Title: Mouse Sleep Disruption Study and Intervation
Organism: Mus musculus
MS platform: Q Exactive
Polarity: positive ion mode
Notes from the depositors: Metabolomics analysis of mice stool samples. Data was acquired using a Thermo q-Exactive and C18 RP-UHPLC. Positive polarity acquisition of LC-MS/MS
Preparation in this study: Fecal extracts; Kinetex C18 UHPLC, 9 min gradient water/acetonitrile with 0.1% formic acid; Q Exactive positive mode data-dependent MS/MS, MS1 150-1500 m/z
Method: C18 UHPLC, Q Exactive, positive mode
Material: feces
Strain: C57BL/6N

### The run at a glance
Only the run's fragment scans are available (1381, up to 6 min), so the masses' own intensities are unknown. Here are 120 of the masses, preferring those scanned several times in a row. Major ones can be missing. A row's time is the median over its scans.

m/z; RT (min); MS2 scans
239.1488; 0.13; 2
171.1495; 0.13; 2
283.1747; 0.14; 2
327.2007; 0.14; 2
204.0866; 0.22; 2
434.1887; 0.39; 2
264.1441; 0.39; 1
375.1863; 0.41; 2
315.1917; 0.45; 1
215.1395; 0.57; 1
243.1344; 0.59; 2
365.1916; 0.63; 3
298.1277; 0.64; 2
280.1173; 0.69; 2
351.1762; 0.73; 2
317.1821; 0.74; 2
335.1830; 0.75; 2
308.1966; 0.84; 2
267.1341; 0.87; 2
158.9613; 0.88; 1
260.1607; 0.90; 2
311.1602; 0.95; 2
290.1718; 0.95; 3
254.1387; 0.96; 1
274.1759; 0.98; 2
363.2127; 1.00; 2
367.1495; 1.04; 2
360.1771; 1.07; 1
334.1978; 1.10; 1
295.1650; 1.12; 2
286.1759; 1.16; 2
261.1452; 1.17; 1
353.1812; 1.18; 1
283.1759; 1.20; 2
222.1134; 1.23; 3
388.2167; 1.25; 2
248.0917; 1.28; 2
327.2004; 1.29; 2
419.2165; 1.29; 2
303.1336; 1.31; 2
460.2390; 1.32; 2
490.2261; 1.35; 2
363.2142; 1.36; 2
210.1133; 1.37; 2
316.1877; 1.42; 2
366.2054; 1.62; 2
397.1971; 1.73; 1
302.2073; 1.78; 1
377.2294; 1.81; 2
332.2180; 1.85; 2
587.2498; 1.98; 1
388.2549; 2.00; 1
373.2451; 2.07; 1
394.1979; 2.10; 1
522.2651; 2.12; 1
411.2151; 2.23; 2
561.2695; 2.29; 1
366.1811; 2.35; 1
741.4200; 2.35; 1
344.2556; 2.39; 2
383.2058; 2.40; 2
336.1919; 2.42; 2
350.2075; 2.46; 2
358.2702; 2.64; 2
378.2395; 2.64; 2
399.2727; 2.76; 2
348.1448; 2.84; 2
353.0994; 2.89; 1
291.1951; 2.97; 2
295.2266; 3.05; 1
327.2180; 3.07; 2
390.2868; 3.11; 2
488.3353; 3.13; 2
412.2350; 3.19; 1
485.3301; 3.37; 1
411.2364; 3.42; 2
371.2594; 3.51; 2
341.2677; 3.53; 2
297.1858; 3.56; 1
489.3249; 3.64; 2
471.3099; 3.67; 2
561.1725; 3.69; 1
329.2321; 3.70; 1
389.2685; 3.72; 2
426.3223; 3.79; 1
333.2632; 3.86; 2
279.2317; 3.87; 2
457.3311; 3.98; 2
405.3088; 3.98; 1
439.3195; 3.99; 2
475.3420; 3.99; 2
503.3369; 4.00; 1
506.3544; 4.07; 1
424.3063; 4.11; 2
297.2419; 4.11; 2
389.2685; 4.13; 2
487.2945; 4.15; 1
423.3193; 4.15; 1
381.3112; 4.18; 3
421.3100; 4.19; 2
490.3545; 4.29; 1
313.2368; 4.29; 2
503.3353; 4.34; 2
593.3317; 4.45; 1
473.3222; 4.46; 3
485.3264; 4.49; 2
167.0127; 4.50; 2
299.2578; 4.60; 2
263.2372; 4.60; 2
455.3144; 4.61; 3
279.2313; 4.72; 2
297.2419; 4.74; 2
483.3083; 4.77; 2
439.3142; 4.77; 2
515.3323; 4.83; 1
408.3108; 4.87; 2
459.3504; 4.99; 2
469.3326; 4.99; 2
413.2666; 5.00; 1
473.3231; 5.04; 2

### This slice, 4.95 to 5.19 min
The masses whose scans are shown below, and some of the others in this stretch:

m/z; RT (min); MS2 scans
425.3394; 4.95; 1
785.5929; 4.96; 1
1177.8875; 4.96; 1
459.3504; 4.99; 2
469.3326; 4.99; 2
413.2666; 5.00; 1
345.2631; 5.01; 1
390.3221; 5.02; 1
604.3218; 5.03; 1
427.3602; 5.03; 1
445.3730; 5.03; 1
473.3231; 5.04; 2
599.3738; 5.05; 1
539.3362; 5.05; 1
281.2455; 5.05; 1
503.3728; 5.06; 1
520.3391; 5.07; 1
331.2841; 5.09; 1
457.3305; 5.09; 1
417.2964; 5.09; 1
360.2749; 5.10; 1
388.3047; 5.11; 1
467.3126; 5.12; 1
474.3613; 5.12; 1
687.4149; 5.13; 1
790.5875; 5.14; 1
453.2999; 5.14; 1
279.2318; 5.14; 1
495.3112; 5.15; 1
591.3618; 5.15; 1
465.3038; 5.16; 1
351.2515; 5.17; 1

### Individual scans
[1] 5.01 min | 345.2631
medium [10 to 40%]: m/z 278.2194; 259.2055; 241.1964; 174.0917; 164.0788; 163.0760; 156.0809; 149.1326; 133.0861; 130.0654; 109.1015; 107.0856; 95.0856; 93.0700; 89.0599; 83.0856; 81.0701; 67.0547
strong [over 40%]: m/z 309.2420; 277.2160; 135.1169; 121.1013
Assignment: A weak lead: FA 18:1;O3 methyl ester, C19H36O5, [M+H]+.
Annotated peaks:
309.2420: C19H33O3+ loss of 2 H2O
277.2160: C18H29O2+
259.2055: C18H27O+
241.1964: C18H25+
163.0760: C10H11O2+
149.1326: C11H17+
135.1169: C10H15+
121.1013: C9H13+
109.1015: C8H13+
107.0856: C8H11+
95.0856: C7H11+
93.0700: C7H9+
83.0856: C6H11+
81.0701: C6H9+
67.0547: C5H7+

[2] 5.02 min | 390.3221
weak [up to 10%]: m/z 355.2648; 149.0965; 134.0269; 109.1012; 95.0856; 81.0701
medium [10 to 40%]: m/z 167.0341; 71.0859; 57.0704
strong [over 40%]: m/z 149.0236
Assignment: C21H44NO5+; most likely C21H40O5 as [M+NH4]+. No structure assigned.

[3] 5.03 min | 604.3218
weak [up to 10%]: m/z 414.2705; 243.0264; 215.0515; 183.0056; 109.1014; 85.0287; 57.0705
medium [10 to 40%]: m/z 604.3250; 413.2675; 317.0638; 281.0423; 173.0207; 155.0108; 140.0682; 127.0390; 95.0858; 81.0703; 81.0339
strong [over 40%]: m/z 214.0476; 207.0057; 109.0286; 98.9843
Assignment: C34H47NNaO7+; most likely C34H47NO7 as [M+Na]+. No structure assigned. A better scan would help confirm this.
Ranked candidates for C34H47NO7 [M+Na]+:
CC(CCC(=O)O)C1CCC2C3C(O)CC4CC(OC(=O)CC5C(=O)Nc6ccccc65)CCC4(C)C3CC(O)C12C (in silico) (0.14)
none of these (0.86)
Annotated peaks:
604.3250: precursor
281.0423: C14H10NaO5+
243.0264: C11H8NaO5+
214.0476: C10H9NNaO3+
173.0207: C8H6NaO3+
140.0682: C5H11NNaO2+
127.0390: C6H7O3+
109.1014: C8H13+
109.0286: C6H5O2+
95.0858: C7H11+
85.0287: C4H5O2+
81.0703: C6H9+
81.0339: C5H5O+
57.0705: C4H9+

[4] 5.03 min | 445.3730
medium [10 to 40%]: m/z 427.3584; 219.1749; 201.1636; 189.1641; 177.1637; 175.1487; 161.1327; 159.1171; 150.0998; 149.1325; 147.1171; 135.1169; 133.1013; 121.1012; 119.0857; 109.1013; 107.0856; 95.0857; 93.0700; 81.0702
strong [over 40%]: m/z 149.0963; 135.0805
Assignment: By mass alone: 161.1327 C12H17+, 159.1171 C12H15+, 149.1325 C11H17+, 147.1171 C11H15+, 135.1169 C10H15+, 133.1013 C10H13+, 121.1012 C9H13+, 119.0857 C9H11+, 109.1013 C8H13+, 107.0856 C8H11+, 95.0857 C7H11+, 93.0700 C7H9+, 81.0702 C6H9+. Candidate ion formulas, none certain: C26H53O3S+, score 0.17. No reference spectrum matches.

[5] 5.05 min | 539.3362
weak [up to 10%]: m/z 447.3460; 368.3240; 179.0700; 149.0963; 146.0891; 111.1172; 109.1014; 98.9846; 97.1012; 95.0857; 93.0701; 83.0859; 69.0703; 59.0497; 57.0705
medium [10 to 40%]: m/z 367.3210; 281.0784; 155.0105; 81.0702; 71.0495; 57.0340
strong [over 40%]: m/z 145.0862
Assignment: Best ion formula, uncertain: C26H52O9P+.
Annotated peaks:
367.3210: C23H43O3+
281.0784: C10H18O7P+
155.0105: C3H8O5P+
149.0963: C10H13O+
145.0862: C7H13O3+
111.1172: C8H15+
109.1014: C8H13+
97.1012: C7H13+
95.0857: C7H11+
93.0701: C7H9+
83.0859: C6H11+
81.0702: C6H9+
71.0495: C4H7O+
69.0703: C5H9+
57.0705: C4H9+
57.0340: C3H5O+

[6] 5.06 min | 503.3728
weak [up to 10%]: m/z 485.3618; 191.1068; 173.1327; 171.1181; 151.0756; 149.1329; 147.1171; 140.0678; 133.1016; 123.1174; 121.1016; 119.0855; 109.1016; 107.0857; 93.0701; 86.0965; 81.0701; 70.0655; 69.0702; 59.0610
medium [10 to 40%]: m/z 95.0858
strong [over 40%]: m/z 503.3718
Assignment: Mass differences fit H2O to 485.3618. By mass alone: 173.1327 C13H17+, 171.1181 C13H15+, 149.1329 C11H17+, 147.1171 C11H15+, 133.1016 C10H13+, 123.1174 C9H15+, 121.1016 C9H13+, 119.0855 C9H11+, 109.1016 C8H13+, 107.0857 C8H11+, 95.0858 C7H11+, 93.0701 C7H9+, 86.0965 C5H12N+, 81.0701 C6H9+, 70.0655 C4H8N+, 69.0702 C5H9+, 59.0610 C2H7N2+. No formula scored well. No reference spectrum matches.

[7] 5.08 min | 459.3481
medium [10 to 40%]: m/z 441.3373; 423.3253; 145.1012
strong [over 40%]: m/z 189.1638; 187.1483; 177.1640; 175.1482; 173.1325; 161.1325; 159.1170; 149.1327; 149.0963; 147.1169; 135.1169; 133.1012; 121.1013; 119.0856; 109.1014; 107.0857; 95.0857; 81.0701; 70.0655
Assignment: Mass differences fit H2O to 441.3373. By mass alone: 173.1325 C13H17+, 161.1325 C12H17+, 159.1170 C12H15+, 149.1327 C11H17+, 147.1169 C11H15+, 145.1012 C11H13+, 135.1169 C10H15+, 133.1012 C10H13+, 121.1013 C9H13+, 119.0856 C9H11+, 109.1014 C8H13+, 107.0857 C8H11+, 95.0857 C7H11+, 81.0701 C6H9+, 70.0655 C4H8N+. No formula scored well. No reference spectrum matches.

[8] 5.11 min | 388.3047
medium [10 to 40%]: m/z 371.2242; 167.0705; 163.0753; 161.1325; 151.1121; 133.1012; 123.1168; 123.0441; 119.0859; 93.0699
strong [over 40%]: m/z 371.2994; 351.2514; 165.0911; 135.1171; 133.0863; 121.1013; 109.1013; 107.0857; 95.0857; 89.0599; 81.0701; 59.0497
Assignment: Best ion formula, uncertain: C21H42NO5+. Another ion of the same compound would help confirm this.
Annotated peaks:
167.0705: C9H11O3+
165.0911: C10H13O2+
163.0753: C10H11O2+
161.1325: C12H17+
151.1121: C10H15O+
135.1171: C10H15+
133.1012: C10H13+
123.1168: C9H15+
123.0441: C7H7O2+
121.1013: C9H13+
119.0859: C9H11+
109.1013: C8H13+
107.0857: C8H11+
95.0857: C7H11+
93.0699: C7H9+
81.0701: C6H9+
59.0497: C3H7O+

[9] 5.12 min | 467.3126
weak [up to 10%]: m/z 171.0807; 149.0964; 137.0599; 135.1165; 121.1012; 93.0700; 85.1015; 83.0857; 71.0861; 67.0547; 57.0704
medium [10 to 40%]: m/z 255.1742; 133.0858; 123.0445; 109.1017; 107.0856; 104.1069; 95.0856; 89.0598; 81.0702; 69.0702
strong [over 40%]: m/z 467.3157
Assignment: By mass alone: 135.1165 C10H15+, 123.0445 C7H7O2+, 121.1012 C9H13+, 109.1017 C8H13+, 107.0856 C8H11+, 104.1069 C5H14NO+, 95.0856 C7H11+, 93.0700 C7H9+, 89.0598 C4H9O2+, 85.1015 C6H13+, 83.0857 C6H11+, 81.0702 C6H9+, 71.0861 C5H11+, 69.0702 C5H9+, 67.0547 C5H7+, 57.0704 C4H9+. Candidate ion formulas, none certain: C25H43N2O6+, score 0.16. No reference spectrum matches.

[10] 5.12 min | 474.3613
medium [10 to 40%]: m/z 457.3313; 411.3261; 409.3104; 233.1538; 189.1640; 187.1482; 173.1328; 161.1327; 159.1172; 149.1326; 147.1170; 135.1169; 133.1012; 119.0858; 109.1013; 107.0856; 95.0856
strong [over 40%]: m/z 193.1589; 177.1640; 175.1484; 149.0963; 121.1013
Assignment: Best ion formula, uncertain: C29H48NO4+. Another ion of the same compound would help confirm this.
Annotated peaks:
457.3313: C29H45O4+ loss of NH3
411.3261: C28H43O2+ loss of CH5NO2
409.3104: C28H41O2+
233.1538: C15H21O2+
193.1589: C13H21O+
189.1640: C14H21+
187.1482: C14H19+
177.1640: C13H21+
175.1484: C13H19+
173.1328: C13H17+
161.1327: C12H17+
159.1172: C12H15+
149.1326: C11H17+
149.0963: C10H13O+
147.1170: C11H15+
135.1169: C10H15+
133.1012: C10H13+
121.1013: C9H13+
119.0858: C9H11+
109.1013: C8H13+
107.0856: C8H11+
95.0856: C7H11+

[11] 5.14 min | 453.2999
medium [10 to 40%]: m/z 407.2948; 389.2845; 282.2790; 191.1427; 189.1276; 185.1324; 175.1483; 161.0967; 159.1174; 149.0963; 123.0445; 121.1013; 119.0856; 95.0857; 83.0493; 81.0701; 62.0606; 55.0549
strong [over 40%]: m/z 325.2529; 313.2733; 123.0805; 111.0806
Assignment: C29H41O4+; most likely C29H40O4 as [M+H]+. No structure assigned.
Annotated peaks:
407.2948: C28H39O2+ loss of CH2O2
389.2845: C28H37O+ loss of CH2O2 + H2O
325.2529: C23H33O+
191.1427: C13H19O+
189.1276: C13H17O+
185.1324: C14H17+
175.1483: C13H19+
161.0967: C11H13O+
159.1174: C12H15+
149.0963: C10H13O+
123.0805: C8H11O+
123.0445: C7H7O2+
121.1013: C9H13+
119.0856: C9H11+
111.0806: C7H11O+
95.0857: C7H11+
83.0493: C5H7O+
81.0701: C6H9+
55.0549: C4H7+

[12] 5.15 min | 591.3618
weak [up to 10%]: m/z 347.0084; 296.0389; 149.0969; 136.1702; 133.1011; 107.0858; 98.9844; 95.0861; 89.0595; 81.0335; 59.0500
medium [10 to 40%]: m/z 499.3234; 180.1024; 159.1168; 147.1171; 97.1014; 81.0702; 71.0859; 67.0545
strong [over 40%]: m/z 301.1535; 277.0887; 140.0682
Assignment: By mass alone: 159.1168 C12H15+, 149.0969 C10H13O+, 147.1171 C11H15+, 133.1011 C10H13+, 107.0858 C8H11+, 97.1014 C7H13+, 95.0861 C7H11+, 89.0595 C4H9O2+, 81.0702 C6H9+, 71.0859 C5H11+, 67.0545 C5H7+, 59.0500 C3H7O+. No formula scored well. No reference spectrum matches.

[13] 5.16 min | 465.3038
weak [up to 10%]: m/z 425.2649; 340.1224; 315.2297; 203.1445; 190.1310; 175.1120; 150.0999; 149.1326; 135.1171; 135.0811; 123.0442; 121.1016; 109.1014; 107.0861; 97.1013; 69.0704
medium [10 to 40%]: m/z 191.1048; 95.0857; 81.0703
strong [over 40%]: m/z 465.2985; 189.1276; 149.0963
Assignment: By mass alone: 149.1326 C11H17+, 135.1171 C10H15+, 135.0811 C9H11O+, 121.1016 C9H13+, 109.1014 C8H13+, 107.0861 C8H11+, 97.1013 C7H13+, 95.0857 C7H11+, 81.0703 C6H9+, 69.0704 C5H9+. No formula scored well. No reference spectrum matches.

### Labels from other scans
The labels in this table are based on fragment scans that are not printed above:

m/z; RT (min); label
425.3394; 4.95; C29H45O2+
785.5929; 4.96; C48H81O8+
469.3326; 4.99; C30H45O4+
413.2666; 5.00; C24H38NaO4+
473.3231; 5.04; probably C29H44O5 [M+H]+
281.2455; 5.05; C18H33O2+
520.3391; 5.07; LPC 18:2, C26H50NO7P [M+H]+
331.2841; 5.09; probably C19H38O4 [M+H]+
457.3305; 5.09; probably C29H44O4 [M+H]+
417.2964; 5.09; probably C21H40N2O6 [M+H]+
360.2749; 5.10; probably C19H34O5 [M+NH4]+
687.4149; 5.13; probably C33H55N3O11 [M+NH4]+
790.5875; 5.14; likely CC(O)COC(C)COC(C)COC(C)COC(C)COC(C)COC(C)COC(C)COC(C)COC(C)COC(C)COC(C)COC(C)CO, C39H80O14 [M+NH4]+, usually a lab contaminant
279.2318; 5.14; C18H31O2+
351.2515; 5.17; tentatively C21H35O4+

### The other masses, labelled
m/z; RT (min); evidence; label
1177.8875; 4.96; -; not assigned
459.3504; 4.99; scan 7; not assigned
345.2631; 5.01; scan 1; tentatively FA 18:1;O3 methyl ester, C19H36O5 [M+H]+
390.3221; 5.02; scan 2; probably C21H40O5 [M+NH4]+
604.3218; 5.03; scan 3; probably C34H47NO7 [M+Na]+
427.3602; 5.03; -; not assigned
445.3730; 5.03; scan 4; not assigned
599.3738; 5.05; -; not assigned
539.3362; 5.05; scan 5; tentatively C26H52O9P+
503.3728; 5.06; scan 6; not assigned
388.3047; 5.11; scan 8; tentatively C21H42NO5+
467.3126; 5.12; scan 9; not assigned
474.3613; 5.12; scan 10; tentatively C29H48NO4+
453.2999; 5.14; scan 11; probably C29H40O4 [M+H]+
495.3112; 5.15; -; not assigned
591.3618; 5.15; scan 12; not assigned
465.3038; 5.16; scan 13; not assigned